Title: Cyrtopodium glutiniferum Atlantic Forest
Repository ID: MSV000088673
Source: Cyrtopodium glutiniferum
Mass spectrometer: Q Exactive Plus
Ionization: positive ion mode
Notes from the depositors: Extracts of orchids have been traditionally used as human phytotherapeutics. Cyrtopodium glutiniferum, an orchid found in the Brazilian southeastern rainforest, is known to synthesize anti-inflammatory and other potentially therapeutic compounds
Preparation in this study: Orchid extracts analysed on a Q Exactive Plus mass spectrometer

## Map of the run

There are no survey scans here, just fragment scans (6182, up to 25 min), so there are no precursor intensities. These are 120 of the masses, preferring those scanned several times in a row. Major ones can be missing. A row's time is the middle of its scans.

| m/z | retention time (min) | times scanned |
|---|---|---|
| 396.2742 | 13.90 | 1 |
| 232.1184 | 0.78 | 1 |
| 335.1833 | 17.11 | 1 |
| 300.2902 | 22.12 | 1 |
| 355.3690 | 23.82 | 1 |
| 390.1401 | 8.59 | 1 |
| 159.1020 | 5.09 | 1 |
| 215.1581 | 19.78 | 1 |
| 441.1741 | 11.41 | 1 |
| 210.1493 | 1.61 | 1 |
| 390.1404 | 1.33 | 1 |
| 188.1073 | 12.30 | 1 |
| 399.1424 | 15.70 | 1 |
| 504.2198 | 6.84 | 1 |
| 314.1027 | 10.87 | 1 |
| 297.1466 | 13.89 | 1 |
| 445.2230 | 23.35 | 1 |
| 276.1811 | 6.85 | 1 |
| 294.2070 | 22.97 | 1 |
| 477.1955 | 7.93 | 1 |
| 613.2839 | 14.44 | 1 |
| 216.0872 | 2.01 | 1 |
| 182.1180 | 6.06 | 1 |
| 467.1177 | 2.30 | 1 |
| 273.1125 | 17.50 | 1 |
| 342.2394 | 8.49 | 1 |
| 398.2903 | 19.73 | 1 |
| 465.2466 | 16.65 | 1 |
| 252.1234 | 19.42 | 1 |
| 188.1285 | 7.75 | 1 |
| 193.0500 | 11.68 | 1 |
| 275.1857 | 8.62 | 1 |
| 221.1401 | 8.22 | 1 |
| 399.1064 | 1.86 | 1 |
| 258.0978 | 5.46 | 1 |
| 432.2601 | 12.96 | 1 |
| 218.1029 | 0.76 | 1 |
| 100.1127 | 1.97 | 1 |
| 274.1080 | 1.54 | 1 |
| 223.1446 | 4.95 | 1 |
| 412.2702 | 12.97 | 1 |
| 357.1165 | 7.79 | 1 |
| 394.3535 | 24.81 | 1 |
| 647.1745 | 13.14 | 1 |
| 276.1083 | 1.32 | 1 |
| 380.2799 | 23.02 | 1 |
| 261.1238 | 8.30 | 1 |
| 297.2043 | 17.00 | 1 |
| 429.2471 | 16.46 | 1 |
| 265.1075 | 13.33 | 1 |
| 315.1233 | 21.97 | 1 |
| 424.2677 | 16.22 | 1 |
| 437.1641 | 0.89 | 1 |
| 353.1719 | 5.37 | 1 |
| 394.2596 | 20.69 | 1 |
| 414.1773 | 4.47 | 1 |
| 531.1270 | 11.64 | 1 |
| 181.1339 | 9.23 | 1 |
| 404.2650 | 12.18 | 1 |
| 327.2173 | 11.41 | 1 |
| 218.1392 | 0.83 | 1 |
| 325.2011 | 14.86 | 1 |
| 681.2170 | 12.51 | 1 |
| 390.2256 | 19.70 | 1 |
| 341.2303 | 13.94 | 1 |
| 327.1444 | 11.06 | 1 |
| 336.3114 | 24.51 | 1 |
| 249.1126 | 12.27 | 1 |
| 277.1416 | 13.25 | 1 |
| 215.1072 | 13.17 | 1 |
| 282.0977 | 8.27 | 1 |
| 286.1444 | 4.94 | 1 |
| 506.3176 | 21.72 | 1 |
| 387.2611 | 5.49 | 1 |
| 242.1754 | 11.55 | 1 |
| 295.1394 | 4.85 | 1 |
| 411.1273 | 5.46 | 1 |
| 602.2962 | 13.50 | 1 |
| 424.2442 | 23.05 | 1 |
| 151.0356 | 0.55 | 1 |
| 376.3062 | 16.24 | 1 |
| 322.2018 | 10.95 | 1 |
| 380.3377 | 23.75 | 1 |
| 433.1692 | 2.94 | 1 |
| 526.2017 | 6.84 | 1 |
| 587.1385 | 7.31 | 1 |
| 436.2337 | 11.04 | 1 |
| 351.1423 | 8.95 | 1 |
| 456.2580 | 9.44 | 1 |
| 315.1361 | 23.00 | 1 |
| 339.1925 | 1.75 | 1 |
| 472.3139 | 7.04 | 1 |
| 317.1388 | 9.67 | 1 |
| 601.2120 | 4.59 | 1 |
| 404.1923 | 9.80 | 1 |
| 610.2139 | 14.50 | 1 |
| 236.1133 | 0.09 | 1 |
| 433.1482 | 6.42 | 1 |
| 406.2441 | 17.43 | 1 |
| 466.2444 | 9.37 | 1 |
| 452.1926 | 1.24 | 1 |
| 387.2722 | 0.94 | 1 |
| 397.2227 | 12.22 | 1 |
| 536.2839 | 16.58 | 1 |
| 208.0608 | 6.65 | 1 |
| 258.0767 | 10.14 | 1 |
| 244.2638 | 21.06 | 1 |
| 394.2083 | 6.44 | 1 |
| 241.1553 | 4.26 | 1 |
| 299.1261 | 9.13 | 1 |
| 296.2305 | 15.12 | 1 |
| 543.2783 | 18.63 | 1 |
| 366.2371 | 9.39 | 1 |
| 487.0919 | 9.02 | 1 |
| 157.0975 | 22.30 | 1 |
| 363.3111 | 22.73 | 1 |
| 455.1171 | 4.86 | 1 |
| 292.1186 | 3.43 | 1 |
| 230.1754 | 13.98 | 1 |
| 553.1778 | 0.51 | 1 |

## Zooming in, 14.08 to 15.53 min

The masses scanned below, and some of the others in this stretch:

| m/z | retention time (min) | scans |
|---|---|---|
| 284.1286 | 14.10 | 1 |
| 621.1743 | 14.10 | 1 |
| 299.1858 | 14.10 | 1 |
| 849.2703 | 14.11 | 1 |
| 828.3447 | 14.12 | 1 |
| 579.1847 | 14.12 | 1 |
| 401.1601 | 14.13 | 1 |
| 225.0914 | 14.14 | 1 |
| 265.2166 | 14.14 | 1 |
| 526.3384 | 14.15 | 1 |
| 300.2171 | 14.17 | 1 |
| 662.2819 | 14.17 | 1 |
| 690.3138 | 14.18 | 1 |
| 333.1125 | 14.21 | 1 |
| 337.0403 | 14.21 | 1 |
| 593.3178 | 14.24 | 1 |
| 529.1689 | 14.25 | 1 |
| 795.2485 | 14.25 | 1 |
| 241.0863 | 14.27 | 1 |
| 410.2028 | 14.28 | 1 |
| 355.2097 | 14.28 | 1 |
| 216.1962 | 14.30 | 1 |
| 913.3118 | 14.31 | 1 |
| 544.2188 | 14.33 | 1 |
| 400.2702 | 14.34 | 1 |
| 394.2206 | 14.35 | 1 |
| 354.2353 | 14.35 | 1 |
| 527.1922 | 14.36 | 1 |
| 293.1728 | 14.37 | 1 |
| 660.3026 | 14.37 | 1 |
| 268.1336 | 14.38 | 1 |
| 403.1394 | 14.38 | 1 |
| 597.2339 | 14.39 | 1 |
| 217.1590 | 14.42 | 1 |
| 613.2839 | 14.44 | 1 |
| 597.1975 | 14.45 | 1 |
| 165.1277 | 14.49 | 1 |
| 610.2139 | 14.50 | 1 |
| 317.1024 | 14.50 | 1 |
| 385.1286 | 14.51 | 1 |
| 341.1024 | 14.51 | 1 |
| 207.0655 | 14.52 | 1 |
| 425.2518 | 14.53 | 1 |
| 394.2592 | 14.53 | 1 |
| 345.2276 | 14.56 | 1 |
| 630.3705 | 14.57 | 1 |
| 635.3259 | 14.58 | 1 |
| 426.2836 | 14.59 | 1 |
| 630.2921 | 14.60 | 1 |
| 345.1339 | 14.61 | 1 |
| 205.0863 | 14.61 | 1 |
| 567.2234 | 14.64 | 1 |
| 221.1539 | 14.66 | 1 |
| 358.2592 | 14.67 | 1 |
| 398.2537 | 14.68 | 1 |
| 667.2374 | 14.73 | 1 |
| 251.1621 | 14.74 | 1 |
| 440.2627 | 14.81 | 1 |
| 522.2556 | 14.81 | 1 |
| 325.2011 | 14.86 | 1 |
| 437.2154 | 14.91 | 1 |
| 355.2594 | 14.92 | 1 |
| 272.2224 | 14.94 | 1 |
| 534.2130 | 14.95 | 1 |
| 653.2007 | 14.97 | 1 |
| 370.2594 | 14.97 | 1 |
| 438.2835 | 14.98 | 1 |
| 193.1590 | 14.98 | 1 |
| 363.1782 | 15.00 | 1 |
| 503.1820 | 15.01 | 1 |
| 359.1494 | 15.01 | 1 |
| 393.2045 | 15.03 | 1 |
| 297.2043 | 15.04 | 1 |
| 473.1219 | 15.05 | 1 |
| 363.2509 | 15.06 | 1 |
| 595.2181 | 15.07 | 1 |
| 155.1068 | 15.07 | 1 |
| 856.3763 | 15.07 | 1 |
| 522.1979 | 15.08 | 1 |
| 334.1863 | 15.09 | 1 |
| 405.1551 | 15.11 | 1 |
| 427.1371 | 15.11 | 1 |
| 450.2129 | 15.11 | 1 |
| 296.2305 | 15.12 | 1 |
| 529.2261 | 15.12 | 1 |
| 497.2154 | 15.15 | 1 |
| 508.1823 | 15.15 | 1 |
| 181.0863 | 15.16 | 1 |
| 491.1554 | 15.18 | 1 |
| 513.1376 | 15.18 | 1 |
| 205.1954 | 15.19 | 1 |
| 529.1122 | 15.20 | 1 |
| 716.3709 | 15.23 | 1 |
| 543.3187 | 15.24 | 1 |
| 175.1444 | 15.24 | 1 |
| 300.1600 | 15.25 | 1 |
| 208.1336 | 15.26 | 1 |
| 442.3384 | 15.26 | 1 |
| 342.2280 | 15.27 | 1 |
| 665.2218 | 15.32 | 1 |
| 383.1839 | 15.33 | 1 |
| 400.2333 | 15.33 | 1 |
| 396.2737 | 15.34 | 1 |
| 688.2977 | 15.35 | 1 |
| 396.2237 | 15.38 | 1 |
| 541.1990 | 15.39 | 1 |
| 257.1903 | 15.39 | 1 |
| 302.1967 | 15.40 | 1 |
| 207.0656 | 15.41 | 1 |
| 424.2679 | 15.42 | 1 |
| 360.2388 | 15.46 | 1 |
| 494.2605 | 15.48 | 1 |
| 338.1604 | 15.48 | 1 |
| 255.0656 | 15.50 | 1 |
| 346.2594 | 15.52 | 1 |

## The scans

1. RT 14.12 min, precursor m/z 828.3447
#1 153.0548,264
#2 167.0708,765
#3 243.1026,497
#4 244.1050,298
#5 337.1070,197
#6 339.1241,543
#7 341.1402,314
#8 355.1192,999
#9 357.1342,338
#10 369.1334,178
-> Composition C42H54NO16+; not identified further. Estimated probability 0.99.
Peaks: 357.1342 C20H21O6+; 355.1192 C20H19O6+; 341.1402 C20H21O5+; 339.1241 C20H19O5+; 244.1050 C7H18NO8+; 243.1026 C15H15O3+; 167.0708 C9H11O3+; 153.0548 C8H9O3+

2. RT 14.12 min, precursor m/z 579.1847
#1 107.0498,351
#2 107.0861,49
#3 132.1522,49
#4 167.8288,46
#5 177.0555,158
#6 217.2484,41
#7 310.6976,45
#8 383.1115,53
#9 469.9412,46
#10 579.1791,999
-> Formula candidates: C29H32NaO11+ 0.57. If right, neutral C29H32O11, [M+Na]+. Under C29H32NaO11+: fragments: 383.1115 C19H20NaO7+, 177.0555 C10H9O3+, 107.0861 C8H11+, 107.0498 C7H7O+.

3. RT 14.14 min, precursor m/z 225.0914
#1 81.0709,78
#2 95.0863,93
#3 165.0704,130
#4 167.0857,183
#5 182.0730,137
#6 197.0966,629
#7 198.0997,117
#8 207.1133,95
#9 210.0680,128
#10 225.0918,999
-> Composition C15H13O2+; not identified further. Estimated probability 1.00.
Peaks: 225.0918 precursor; 210.0680 C14H10O2+•; 197.0966 C14H13O+ (loss of CO); 182.0730 C13H10O+•; 167.0857 C13H11+ (loss of C2H2O2); 165.0704 C13H9+ (loss of C2H4O2)

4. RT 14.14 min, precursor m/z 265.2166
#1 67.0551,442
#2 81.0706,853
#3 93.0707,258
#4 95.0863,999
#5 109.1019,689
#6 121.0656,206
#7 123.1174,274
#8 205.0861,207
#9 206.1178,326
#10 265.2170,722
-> Composition C17H29O2+; not identified further. Estimated probability 1.00. Class: Fatty Acyls.
Peaks: 265.2170 precursor; 123.1174 C9H15+; 121.0656 C8H9O+; 109.1019 C8H13+; 95.0863 C7H11+; 93.0707 C7H9+; 81.0706 C6H9+; 67.0551 C5H7+

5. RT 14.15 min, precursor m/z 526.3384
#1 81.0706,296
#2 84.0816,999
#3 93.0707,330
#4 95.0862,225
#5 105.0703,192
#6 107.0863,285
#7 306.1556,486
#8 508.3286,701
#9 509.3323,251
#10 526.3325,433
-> Best ion formula, uncertain: C28H48NO8+. Estimated probability 0.89.
Peaks: 508.3286 C28H46NO7+ (loss of H2O); 306.1556 C13H24NO7+; 107.0863 C8H11+; 105.0703 C8H9+; 95.0862 C7H11+; 93.0707 C7H9+; 84.0816 C5H10N+; 81.0706 C6H9+

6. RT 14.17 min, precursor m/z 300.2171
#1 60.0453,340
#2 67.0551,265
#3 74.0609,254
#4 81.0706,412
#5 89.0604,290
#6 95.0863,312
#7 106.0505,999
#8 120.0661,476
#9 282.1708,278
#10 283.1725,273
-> Ion C16H30NO4+, likely [M+H]+ of C16H29NO4; structure open. Estimated probability 0.93. Class: Carboxylic acids and derivatives.
Peaks: 120.0661 C4H10NO3+; 106.0505 C3H8NO3+; 95.0863 C7H11+; 81.0706 C6H9+; 74.0609 C3H8NO+; 67.0551 C5H7+; 60.0453 C2H6NO+

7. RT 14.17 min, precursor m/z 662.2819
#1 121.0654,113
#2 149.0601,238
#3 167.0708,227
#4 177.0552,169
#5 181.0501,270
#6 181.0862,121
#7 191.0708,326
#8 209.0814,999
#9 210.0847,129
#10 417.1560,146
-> Ion C33H44NO13+, likely [M+NH4]+ of C33H40O13; structure open. Estimated probability 0.99.
Peaks: 417.1560 C22H25O8+; 209.0814 C11H13O4+; 191.0708 C11H11O3+; 181.0862 C10H13O3+; 181.0501 C9H9O4+; 177.0552 C10H9O3+; 167.0708 C9H11O3+; 149.0601 C9H9O2+; 121.0654 C8H9O+

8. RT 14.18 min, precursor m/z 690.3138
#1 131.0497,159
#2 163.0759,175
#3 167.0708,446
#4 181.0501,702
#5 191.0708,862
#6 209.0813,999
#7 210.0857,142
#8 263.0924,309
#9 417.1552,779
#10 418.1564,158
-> Ion C35H48NO13+, likely [M+NH4]+ of C35H44O13; structure open. Estimated probability 0.99.
Peaks: 263.0924 C14H15O5+; 209.0813 C11H13O4+; 191.0708 C11H11O3+; 181.0501 C9H9O4+; 167.0708 C9H11O3+; 163.0759 C10H11O2+; 131.0497 C9H7O+

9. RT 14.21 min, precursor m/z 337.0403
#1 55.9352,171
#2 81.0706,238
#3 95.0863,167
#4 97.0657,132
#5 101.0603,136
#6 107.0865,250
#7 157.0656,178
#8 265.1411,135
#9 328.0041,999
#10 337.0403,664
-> Small ions: 107.0865 C8H11+, 101.0603 C5H9O2+, 97.0657 C6H9O+, 95.0863 C7H11+, 81.0706 C6H9+.

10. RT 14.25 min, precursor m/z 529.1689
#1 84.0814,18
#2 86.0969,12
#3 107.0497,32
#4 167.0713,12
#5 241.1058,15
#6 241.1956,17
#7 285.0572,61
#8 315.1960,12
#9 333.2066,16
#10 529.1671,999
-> Small ions: 167.0713 C9H11O3+, 107.0497 C7H7O+, 86.0969 C5H12N+, 84.0814 C5H10N+.

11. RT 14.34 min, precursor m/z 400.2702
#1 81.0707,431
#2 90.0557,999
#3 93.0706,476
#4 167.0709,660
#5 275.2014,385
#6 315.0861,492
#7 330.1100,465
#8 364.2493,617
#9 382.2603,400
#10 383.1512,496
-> Composition C21H38NO6+; not identified further. Estimated probability 0.94.
Peaks: 382.2603 C21H36NO5+ (loss of H2O); 364.2493 C21H34NO4+ (loss of 2 H2O); 275.2014 C18H27O2+; 167.0709 C9H11O3+; 93.0706 C7H9+; 90.0557 C3H8NO2+; 81.0707 C6H9+

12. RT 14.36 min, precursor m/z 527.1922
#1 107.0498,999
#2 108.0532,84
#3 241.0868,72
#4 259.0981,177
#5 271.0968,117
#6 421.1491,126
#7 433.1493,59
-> Ion C28H31O10+, likely [M+H]+ of C28H30O10; structure open. Estimated probability 0.99. Class: Stilbenes.
Peaks: 259.0981 C15H15O4+; 241.0868 C15H13O3+; 107.0498 C7H7O+

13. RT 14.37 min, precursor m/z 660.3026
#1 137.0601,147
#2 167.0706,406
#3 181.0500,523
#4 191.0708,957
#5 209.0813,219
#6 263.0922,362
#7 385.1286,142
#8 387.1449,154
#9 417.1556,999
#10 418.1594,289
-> Ion C34H46NO12+, likely [M+NH4]+ of C34H42O12; structure open. Estimated probability 0.99. Class: Furanoid lignans.
Peaks: 417.1556 C22H25O8+; 387.1449 C21H23O7+; 263.0922 C14H15O5+; 209.0813 C11H13O4+; 191.0708 C11H11O3+; 181.0500 C9H9O4+; 167.0706 C9H11O3+; 137.0601 C8H9O2+
Candidates for C34H42O12 [M+NH4]+, with the chance of each: CCOC(c1ccc(O)c(OC)c1)C(CO)Oc1c(OC)cc(C2OCC3C(c4cc(OC)c(O)c(OC)c4)OCC23)cc1OC (in silico), p=10%; other, p=90%

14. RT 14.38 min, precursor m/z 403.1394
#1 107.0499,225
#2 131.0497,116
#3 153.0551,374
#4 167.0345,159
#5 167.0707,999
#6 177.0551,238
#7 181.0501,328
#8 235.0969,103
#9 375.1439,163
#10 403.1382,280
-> Composition C21H23O8+; not identified further. Estimated probability 1.00.
Peaks: 403.1382 precursor; 235.0969 C13H15O4+; 181.0501 C9H9O4+; 177.0551 C10H9O3+; 167.0707 C9H11O3+; 167.0345 C8H7O4+; 153.0551 C8H9O3+; 131.0497 C9H7O+; 107.0499 C7H7O+

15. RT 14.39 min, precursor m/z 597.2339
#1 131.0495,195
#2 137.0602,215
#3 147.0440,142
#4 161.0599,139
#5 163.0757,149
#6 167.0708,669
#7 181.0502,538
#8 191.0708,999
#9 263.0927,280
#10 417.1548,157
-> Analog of HDPP-syringaresinol (COc1cc(C(=O)C(CO)Oc2c(OC)cc(C3OCC4C(c5cc(OC)c(O)c(OC)c5)OCC34)cc2OC)cc(OC)c1O); mass difference -46.0055, -CH2O2. (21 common, 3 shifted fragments) Likely C32H36O11, observed as [M+H]+. The formula is firmer than the structure.
Peaks: 263.0927 C14H15O5+; 191.0708 C11H11O3+; 181.0502 C9H9O4+; 167.0708 C9H11O3+; 163.0757 C10H11O2+; 161.0599 C10H9O2+; 137.0602 C8H9O2+; 131.0495 C9H7O+

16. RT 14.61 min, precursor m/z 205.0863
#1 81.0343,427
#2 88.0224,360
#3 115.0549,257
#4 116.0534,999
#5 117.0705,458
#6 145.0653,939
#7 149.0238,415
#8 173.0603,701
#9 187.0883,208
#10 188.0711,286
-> Composition C12H13O3+; not identified further. Estimated probability 1.00.
Peaks: 173.0603 C11H9O2+ (loss of CH4O); 149.0238 C8H5O3+ (loss of C4H8); 145.0653 C10H9O+ (loss of C2H4O2); 117.0705 C9H9+ (loss of C3H4O3); 115.0549 C9H7+ (loss of C3H6O3); 81.0343 C5H5O+

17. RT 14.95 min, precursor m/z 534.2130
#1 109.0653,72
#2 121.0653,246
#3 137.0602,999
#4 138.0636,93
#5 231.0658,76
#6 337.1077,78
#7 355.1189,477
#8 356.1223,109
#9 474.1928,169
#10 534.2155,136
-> Ion C30H32NO8+, likely [M+H]+ of C30H31NO8; structure open. Estimated probability 0.96.
Peaks: 534.2155 precursor; 474.1928 C28H28NO6+ (loss of C2H4O2); 355.1189 C20H19O6+; 231.0658 C13H11O4+; 137.0602 C8H9O2+; 121.0653 C8H9O+; 109.0653 C7H9O+

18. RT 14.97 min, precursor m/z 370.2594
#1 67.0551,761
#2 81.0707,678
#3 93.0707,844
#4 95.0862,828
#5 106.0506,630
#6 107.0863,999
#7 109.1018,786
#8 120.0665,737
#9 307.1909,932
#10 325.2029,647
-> Composition C20H36NO5+; not identified further. Estimated probability 0.99.
Peaks: 325.2029 C18H29O5+ (loss of C2H7N); 120.0665 C4H10NO3+; 109.1018 C8H13+; 107.0863 C8H11+; 106.0506 C3H8NO3+; 95.0862 C7H11+; 93.0707 C7H9+; 81.0707 C6H9+; 67.0551 C5H7+

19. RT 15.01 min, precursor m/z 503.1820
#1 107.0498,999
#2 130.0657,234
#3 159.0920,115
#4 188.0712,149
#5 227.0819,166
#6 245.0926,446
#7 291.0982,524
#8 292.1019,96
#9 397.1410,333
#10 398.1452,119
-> Ion C28H27N2O7+, likely [M+H]+ of C28H26N2O7; structure open. Estimated probability 0.97. Class: Carboxylic acids and derivatives.
Peaks: 397.1410 C21H21N2O6+; 291.0982 C14H15N2O5+; 245.0926 C13H13N2O3+; 227.0819 C13H11N2O2+; 188.0712 C11H10NO2+; 159.0920 C10H11N2+; 130.0657 C9H8N+; 107.0498 C7H7O+

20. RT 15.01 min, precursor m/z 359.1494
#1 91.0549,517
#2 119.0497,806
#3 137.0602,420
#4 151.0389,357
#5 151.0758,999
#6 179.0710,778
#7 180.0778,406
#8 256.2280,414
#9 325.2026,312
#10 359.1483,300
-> Composition C20H23O6+; not identified further. Estimated probability 1.00.
Peaks: 359.1483 precursor; 179.0710 C10H11O3+; 151.0758 C9H11O2+; 151.0389 C8H7O3+; 137.0602 C8H9O2+; 119.0497 C8H7O+; 91.0549 C7H7+

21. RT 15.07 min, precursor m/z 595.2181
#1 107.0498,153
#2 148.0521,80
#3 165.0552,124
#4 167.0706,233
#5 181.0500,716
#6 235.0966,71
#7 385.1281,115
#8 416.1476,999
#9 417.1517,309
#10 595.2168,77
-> Composition C32H35O11+; not identified further. Another ion of the same compound would help confirm this. Estimated probability 0.90.
Peaks: 595.2168 precursor; 416.1476 C22H24O8+•; 181.0500 C9H9O4+; 167.0706 C9H11O3+; 165.0552 C9H9O3+; 107.0498 C7H7O+

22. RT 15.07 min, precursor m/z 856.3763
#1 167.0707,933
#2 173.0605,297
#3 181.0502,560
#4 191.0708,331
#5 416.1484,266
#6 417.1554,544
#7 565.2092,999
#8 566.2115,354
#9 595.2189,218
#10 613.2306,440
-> Composition C44H58NO16+; not identified further. Estimated probability 0.93. Class: Furanoid lignans.
Peaks: 613.2306 C32H37O12+; 595.2189 C32H35O11+; 565.2092 C31H33O10+; 417.1554 C22H25O8+; 416.1484 C22H24O8+•; 191.0708 C11H11O3+; 181.0502 C9H9O4+; 173.0605 C11H9O2+; 167.0707 C9H11O3+

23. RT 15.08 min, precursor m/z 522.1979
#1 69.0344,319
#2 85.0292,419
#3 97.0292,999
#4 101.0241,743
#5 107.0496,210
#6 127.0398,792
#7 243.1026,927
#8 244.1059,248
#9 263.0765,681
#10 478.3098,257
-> Ion C25H32NO11+, likely [M+NH4]+ of C25H28O11; structure open. Estimated probability 0.99. Class: Stilbenes.
Peaks: 243.1026 C15H15O3+; 127.0398 C6H7O3+; 107.0496 C7H7O+; 101.0241 C4H5O3+; 97.0292 C5H5O2+; 85.0292 C4H5O2+; 69.0344 C4H5O+

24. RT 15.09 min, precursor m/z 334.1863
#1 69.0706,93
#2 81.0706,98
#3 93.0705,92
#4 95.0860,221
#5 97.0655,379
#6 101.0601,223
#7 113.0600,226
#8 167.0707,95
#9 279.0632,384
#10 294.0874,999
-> Best ion formula, uncertain: C15H28NO7+. The call may need more than this one scan. Much of the strong signal is not assigned to this ion.

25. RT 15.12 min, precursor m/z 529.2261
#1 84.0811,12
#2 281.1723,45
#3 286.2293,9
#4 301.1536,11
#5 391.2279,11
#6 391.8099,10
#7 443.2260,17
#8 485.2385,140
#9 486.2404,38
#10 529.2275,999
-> Ion C23H38NaO12+, likely [M+Na]+ of C23H38O12; structure open. Another ion of the same compound would help confirm this. Estimated probability 0.91.
Peaks: 529.2275 precursor; 485.2385 C22H38NaO10+ (loss of CO2)

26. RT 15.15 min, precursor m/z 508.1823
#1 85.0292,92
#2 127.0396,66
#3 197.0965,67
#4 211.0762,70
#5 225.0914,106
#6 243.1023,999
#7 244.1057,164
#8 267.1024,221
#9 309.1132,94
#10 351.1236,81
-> Ion C24H30NO11+, likely [M+NH4]+ of C24H26O11; structure open. Estimated probability 1.00.
Peaks: 351.1236 C21H19O5+; 309.1132 C19H17O4+; 267.1024 C17H15O3+; 243.1023 C15H15O3+; 225.0914 C15H13O2+; 211.0762 C14H11O2+; 197.0965 C14H13O+; 127.0396 C6H7O3+; 85.0292 C4H5O2+

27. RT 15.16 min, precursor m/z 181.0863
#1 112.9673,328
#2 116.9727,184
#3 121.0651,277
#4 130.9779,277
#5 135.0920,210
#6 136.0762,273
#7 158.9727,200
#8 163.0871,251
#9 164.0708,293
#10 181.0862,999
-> Best ion formula, uncertain: C10H13O3+.

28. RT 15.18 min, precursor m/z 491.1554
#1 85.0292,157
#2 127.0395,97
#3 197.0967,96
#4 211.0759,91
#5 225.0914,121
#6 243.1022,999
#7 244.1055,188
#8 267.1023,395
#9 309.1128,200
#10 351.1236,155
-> Comes out with scan 26, and the two masses fit one molecule, C24H26O11, as [M+NH4]+ there and [M+H]+ here. That would make the ion C24H27O11+.
Peaks: 351.1236 C21H19O5+; 309.1128 C19H17O4+; 267.1023 C17H15O3+; 243.1022 C15H15O3+; 225.0914 C15H13O2+; 211.0759 C14H11O2+; 197.0967 C14H13O+; 127.0395 C6H7O3+; 85.0292 C4H5O2+

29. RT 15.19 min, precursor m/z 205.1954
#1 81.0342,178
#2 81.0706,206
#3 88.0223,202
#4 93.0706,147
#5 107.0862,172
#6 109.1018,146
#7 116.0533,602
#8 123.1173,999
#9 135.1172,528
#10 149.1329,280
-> Composition C15H25+; not identified further. Estimated probability 1.00.
Peaks: 149.1329 C11H17+ (loss of C4H8); 135.1172 C10H15+ (loss of C5H10); 123.1173 C9H15+ (loss of C6H10); 109.1018 C8H13+ (loss of C7H12); 107.0862 C8H11+ (loss of C7H14); 93.0706 C7H9+; 81.0706 C6H9+

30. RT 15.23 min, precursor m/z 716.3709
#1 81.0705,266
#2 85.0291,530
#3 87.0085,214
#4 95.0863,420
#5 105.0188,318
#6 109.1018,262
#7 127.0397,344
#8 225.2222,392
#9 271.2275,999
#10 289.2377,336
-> Ion C31H58NO17+, likely [M+NH4]+ of C31H54O17; structure open. Estimated probability 0.93.
Peaks: 271.2275 C16H31O3+; 225.2222 C15H29O+; 127.0397 C6H7O3+; 109.1018 C8H13+; 105.0188 C3H5O4+; 95.0863 C7H11+; 87.0085 C3H3O3+; 85.0291 C4H5O2+; 81.0705 C6H9+

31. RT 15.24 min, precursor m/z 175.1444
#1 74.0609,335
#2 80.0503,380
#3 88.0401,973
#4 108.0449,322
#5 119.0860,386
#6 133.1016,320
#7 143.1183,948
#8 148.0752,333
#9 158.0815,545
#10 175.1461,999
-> Composition C8H19N2O2+; not identified further. Estimated probability 0.97.
Peaks: 175.1461 precursor; 143.1183 C7H15N2O+ (loss of CH4O); 88.0401 C3H6NO2+ (loss of C5H13N); 80.0503 C5H6N+; 74.0609 C3H8NO+
Candidates for C8H18N2O2 [M+H]+, with the chance of each: methyl N-(6-aminohexyl)carbamate, COC(=O)NCCCCCCN, p=5%; NCCCCCCNC(=O)CO (in silico), p=5%; other, p=90%

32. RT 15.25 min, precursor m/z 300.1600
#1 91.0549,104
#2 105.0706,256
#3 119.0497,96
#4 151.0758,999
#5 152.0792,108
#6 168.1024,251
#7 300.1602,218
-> Ion C18H22NO3+, likely [M+H]+ of C18H21NO3; structure open. Estimated probability 0.99. Class: Phenols.
Peaks: 300.1602 precursor; 168.1024 C9H14NO2+; 151.0758 C9H11O2+; 119.0497 C8H7O+; 105.0706 C8H9+; 91.0549 C7H7+

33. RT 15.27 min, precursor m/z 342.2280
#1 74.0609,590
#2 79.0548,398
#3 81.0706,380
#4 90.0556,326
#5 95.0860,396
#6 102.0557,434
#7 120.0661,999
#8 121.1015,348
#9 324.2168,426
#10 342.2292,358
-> Composition C18H32NO5+; not identified further. Estimated probability 1.00. Class: Carboxylic acids and derivatives.
Peaks: 342.2292 precursor; 121.1015 C9H13+; 120.0661 C4H10NO3+; 102.0557 C4H8NO2+; 95.0860 C7H11+; 90.0556 C3H8NO2+; 81.0706 C6H9+; 79.0548 C6H7+; 74.0609 C3H8NO+

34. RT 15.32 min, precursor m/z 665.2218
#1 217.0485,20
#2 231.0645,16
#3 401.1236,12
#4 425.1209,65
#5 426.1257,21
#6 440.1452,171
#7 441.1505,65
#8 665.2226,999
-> Ion C33H38NaO13+, likely [M+Na]+ of C33H38O13; structure open. Estimated probability 0.99. Class: Furanoid lignans.
Peaks: 665.2226 precursor; 440.1452 C22H25NaO8+•; 401.1236 C19H22NaO8+; 231.0645 C11H12NaO4+; 217.0485 C10H10NaO4+
Candidates for C33H38O13 [M+Na]+, with the chance of each: HDPP-syringaresinol, COc1cc(C(=O)C(CO)Oc2c(OC)cc(C3OCC4C(c5cc(OC)c(O)c(OC)c5)OCC34)cc2OC)cc(OC)c1O (in silico), p=23%; other, p=77%

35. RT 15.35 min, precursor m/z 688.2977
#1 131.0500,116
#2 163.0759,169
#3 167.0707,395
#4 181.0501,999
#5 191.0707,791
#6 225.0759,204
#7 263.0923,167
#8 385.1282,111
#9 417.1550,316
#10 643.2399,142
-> Ion C35H46NO13+, likely [M+NH4]+ of C35H42O13; structure open. Estimated probability 0.94. Class: Furanoid lignans.
Peaks: 643.2399 C33H39O13+ (loss of C2H7N); 263.0923 C14H15O5+; 191.0707 C11H11O3+; 181.0501 C9H9O4+; 167.0707 C9H11O3+; 163.0759 C10H11O2+; 131.0500 C9H7O+

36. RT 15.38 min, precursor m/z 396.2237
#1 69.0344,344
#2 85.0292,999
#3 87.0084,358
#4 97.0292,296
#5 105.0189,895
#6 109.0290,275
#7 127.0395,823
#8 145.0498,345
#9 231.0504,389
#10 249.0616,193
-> Ion C17H34NO9+, likely [M+NH4]+ of C17H30O9; structure open. Estimated probability 0.97. Class: Fatty Acyls.
Peaks: 145.0498 C6H9O4+; 127.0395 C6H7O3+; 109.0290 C6H5O2+; 105.0189 C3H5O4+; 97.0292 C5H5O2+; 87.0084 C3H3O3+; 85.0292 C4H5O2+; 69.0344 C4H5O+
Candidates for C17H30O9 [M+NH4]+, with the chance of each: CCCCCCCCOC1OC(COC(=O)CC(=O)O)C(O)C(O)C1O (in silico), p=17%; other, p=83%

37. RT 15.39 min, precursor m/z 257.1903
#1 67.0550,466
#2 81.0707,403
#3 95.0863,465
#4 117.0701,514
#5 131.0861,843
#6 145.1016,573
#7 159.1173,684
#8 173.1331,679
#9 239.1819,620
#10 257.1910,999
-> Composition C18H25O+; not identified further. Estimated probability 1.00.
Peaks: 257.1910 precursor; 173.1331 C13H17+ (loss of C5H8O); 159.1173 C12H15+ (loss of C6H10O); 145.1016 C11H13+; 131.0861 C10H11+; 117.0701 C9H9+; 95.0863 C7H11+; 81.0707 C6H9+; 67.0550 C5H7+

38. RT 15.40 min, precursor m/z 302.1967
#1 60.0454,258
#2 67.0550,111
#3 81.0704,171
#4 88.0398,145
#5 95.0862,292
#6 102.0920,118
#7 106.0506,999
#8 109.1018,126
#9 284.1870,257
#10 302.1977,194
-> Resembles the [M+H]+ spectrum of 3-hydroxyundecanoyl serine (CCCCCCCCC(O)CC(=O)NC(CO)C(=O)O, m/z 290.1962); the precursor differs by +C. 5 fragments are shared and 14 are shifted. So [M+H]+ of C15H27NO5. The link is tentative.
Peaks: 302.1977 precursor; 284.1870 C15H26NO4+ (loss of H2O); 109.1018 C8H13+; 106.0506 C3H8NO3+; 95.0862 C7H11+; 88.0398 C3H6NO2+; 81.0704 C6H9+; 67.0550 C5H7+; 60.0454 C2H6NO+

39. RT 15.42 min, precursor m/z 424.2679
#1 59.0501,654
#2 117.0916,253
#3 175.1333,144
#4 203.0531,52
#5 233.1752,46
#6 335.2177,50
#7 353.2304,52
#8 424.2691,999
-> Composition C21H39NNaO6+; not identified further. Another ion of the same compound would help confirm this. Estimated probability 0.93.
Peaks: 424.2691 precursor; 233.1752 C12H25O4+; 203.0531 C6H12NaO6+; 175.1333 C9H19O3+; 117.0916 C6H13O2+; 59.0501 C3H7O+

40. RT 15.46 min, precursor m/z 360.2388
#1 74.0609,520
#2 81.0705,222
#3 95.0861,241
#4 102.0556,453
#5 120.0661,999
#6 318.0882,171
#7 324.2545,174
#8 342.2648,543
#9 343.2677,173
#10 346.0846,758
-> Ion C18H34NO6+, likely [M+H]+ of C18H33NO6; structure open. Estimated probability 0.91.
Peaks: 120.0661 C4H10NO3+; 102.0556 C4H8NO2+; 95.0861 C7H11+; 81.0705 C6H9+; 74.0609 C3H8NO+

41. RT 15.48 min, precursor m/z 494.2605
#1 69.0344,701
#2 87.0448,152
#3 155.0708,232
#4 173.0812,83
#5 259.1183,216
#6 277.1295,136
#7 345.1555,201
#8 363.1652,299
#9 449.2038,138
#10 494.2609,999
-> Ion C22H40NO11+, likely [M+NH4]+ of C22H36O11; structure open. Estimated probability 0.92.
Peaks: 494.2609 precursor; 449.2038 C20H33O11+ (loss of C2H7N); 345.1555 C16H25O8+; 277.1295 C12H21O7+; 259.1183 C12H19O6+; 173.0812 C8H13O4+; 155.0708 C8H11O3+; 87.0448 C4H7O2+; 69.0344 C4H5O+
Candidates for C22H36O11 [M+NH4]+, with the chance of each: CCOC(=O)CC(C)OC(=O)CC(C)OC(=O)CC(C)OC(=O)CC(C)OC(=O)CC(C)O (in silico), p=22%; other, p=78%

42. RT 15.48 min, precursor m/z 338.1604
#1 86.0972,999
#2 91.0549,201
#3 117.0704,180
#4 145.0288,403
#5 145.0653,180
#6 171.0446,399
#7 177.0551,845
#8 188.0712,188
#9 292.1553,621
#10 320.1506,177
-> Ion C17H24NO6+, likely [M+H]+ of C17H23NO6; structure open. Estimated probability 0.97. Class: Carboxylic acids and derivatives.
Peaks: 320.1506 C17H22NO5+ (loss of H2O); 292.1553 C16H22NO4+ (loss of CH2O2); 188.0712 C11H10NO2+; 177.0551 C10H9O3+; 171.0446 C11H7O2+; 145.0653 C10H9O+; 145.0288 C9H5O2+; 117.0704 C9H9+; 91.0549 C7H7+; 86.0972 C5H12N+

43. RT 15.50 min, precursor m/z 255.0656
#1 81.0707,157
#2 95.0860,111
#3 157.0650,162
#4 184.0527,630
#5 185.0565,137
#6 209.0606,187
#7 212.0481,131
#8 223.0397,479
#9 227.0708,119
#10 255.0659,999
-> Composition C15H11O4+; not identified further. Estimated probability 1.00.
Peaks: 255.0659 precursor; 227.0708 C14H11O3+ (loss of CO); 212.0481 C13H8O3+•; 209.0606 C14H9O2+ (loss of CH2O2); 184.0527 C12H8O2+•; 157.0650 C11H9O+ (loss of C4H2O3)

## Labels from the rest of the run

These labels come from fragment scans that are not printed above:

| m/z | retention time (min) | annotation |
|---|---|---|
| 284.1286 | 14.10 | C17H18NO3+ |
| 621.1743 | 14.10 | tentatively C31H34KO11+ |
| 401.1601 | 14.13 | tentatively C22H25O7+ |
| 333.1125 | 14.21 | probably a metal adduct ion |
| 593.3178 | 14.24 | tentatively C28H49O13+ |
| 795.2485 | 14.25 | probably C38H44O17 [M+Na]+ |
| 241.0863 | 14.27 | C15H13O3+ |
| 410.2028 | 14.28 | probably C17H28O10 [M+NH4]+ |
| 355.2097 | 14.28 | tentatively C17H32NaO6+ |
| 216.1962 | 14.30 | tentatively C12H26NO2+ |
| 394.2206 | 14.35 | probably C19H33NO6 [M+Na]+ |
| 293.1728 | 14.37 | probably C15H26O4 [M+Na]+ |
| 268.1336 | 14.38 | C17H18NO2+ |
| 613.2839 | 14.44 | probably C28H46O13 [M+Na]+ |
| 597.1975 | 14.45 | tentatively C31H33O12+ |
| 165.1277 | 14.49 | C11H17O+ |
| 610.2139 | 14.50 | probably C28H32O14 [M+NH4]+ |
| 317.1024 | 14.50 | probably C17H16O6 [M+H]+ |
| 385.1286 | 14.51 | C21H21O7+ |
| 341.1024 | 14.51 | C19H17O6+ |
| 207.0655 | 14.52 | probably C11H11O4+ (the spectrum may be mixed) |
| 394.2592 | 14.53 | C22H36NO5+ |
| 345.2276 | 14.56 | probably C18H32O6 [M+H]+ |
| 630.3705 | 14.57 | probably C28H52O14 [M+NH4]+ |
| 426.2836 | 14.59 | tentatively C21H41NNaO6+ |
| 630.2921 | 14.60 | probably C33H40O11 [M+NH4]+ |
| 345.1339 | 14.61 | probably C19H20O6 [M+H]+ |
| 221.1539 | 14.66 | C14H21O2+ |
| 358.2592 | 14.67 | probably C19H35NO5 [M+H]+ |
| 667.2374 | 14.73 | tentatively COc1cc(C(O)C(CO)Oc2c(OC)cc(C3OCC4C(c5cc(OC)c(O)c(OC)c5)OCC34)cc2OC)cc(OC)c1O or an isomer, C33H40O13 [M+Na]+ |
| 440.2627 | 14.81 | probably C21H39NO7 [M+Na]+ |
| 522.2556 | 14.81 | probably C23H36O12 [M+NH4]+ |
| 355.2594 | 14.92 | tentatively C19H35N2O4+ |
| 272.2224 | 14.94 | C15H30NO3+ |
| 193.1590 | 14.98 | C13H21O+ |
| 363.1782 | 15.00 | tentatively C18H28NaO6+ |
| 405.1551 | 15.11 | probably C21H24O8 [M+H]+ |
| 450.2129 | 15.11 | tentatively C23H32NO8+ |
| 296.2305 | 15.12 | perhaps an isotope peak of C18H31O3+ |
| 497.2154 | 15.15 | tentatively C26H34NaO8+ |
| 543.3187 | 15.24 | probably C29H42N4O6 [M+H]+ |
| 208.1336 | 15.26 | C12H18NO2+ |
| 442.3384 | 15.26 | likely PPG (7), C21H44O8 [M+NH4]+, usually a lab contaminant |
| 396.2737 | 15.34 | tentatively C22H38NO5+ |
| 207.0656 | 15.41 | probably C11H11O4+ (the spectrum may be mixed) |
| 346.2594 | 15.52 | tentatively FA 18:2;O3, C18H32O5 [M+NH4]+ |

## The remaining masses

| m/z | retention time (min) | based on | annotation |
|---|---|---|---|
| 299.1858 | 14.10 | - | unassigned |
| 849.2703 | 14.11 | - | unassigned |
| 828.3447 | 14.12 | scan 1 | C42H54NO16+ |
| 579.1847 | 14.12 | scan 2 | unassigned |
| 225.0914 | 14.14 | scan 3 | C15H13O2+ |
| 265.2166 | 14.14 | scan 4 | C17H29O2+ |
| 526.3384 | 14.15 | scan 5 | tentatively C28H48NO8+ |
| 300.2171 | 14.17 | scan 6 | probably C16H29NO4 [M+H]+ |
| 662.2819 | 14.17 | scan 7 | probably C33H40O13 [M+NH4]+ |
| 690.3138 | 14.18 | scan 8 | probably C35H44O13 [M+NH4]+ |
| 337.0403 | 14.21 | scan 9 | unassigned |
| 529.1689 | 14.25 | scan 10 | unassigned |
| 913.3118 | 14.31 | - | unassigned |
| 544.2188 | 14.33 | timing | probably [M+NH4]+ of the molecule that gives 527.1922 (C28H30O10) |
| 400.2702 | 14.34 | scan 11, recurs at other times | C21H38NO6+ (perhaps background, or a peak's tail) |
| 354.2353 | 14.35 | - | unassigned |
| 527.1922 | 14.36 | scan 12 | probably C28H30O10 [M+H]+ |
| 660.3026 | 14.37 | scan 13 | probably C34H42O12 [M+NH4]+ |
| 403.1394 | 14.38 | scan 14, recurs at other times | C21H23O8+ (perhaps background, or a peak's tail) |
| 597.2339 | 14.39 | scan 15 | probably C32H36O11 [M+H]+ |
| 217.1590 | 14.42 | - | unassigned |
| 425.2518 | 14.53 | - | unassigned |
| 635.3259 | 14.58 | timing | probably [M+Na]+ of the molecule that gives 630.3705 (C28H52O14) |
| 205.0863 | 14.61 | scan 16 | C12H13O3+ |
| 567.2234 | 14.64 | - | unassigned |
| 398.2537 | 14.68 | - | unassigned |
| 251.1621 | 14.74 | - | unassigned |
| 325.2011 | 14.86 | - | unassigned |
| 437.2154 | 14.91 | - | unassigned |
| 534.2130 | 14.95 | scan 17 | probably C30H31NO8 [M+H]+ |
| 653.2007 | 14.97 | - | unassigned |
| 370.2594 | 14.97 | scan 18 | C20H36NO5+ |
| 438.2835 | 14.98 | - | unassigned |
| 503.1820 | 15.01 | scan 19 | probably C28H26N2O7 [M+H]+ |
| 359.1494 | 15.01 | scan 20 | C20H23O6+ |
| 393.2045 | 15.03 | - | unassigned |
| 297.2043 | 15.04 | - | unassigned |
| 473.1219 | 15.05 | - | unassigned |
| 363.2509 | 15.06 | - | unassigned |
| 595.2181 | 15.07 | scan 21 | probably C32H35O11+ |
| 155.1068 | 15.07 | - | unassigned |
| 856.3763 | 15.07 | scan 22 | C44H58NO16+ |
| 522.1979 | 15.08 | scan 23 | probably C25H28O11 [M+NH4]+ |
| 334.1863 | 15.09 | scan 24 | tentatively C15H28NO7+ (the spectrum may be mixed) |
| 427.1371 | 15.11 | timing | probably [M+Na]+ of the molecule that gives 405.1551 (C21H24O8) |
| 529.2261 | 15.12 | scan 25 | probably C23H38O12 [M+Na]+ |
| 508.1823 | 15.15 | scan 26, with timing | probably [M+NH4]+ of the molecule that gives 491.1554 (C24H26O11) |
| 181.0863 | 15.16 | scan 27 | tentatively C10H13O3+ |
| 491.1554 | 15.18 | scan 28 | probably C24H26O11 [M+H]+ |
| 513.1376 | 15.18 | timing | probably [M+Na]+ of the molecule that gives 491.1554 (C24H26O11) |
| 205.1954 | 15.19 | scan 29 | C15H25+ |
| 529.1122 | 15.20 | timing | probably [M+K]+ of the molecule that gives 491.1554 (C24H26O11) |
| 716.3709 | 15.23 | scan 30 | probably C31H54O17 [M+NH4]+ |
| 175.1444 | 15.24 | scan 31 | C8H19N2O2+ |
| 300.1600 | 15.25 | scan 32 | probably C18H21NO3 [M+H]+ |
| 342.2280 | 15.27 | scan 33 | C18H32NO5+ |
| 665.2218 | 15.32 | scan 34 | probably C33H38O13 [M+Na]+ |
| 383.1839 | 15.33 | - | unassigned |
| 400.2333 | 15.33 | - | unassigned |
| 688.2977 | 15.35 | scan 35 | probably C35H42O13 [M+NH4]+ |
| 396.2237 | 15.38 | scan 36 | probably C17H30O9 [M+NH4]+ |
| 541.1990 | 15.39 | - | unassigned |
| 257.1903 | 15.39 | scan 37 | C18H25O+ |
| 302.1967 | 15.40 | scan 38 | probably C15H27NO5 [M+H]+ |
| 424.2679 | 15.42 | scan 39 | probably C21H39NNaO6+ |
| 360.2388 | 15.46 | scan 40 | probably C18H33NO6 [M+H]+ |
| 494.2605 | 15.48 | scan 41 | probably C22H36O11 [M+NH4]+ |
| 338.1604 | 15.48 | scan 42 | probably C17H23NO6 [M+H]+ |
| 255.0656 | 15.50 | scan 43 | C15H11O4+ |

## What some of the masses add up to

- At 14.36 min, 2 masses probably come from one molecule, C28H30O10: 527.1922 [M+H]+ and 544.2188 [M+NH4]+.
- At 14.57 min, 2 masses probably come from one molecule, C28H52O14: 630.3705 [M+NH4]+ and 635.3259 [M+Na]+.
- At 15.11 min, 2 masses probably come from one molecule, C21H24O8: 405.1551 [M+H]+ and 427.1371 [M+Na]+.
- At 15.18 min, 4 masses probably come from one molecule, C24H26O11: 491.1554 [M+H]+, 513.1376 [M+Na]+, 508.1823 [M+NH4]+ and 529.1122 [M+K]+.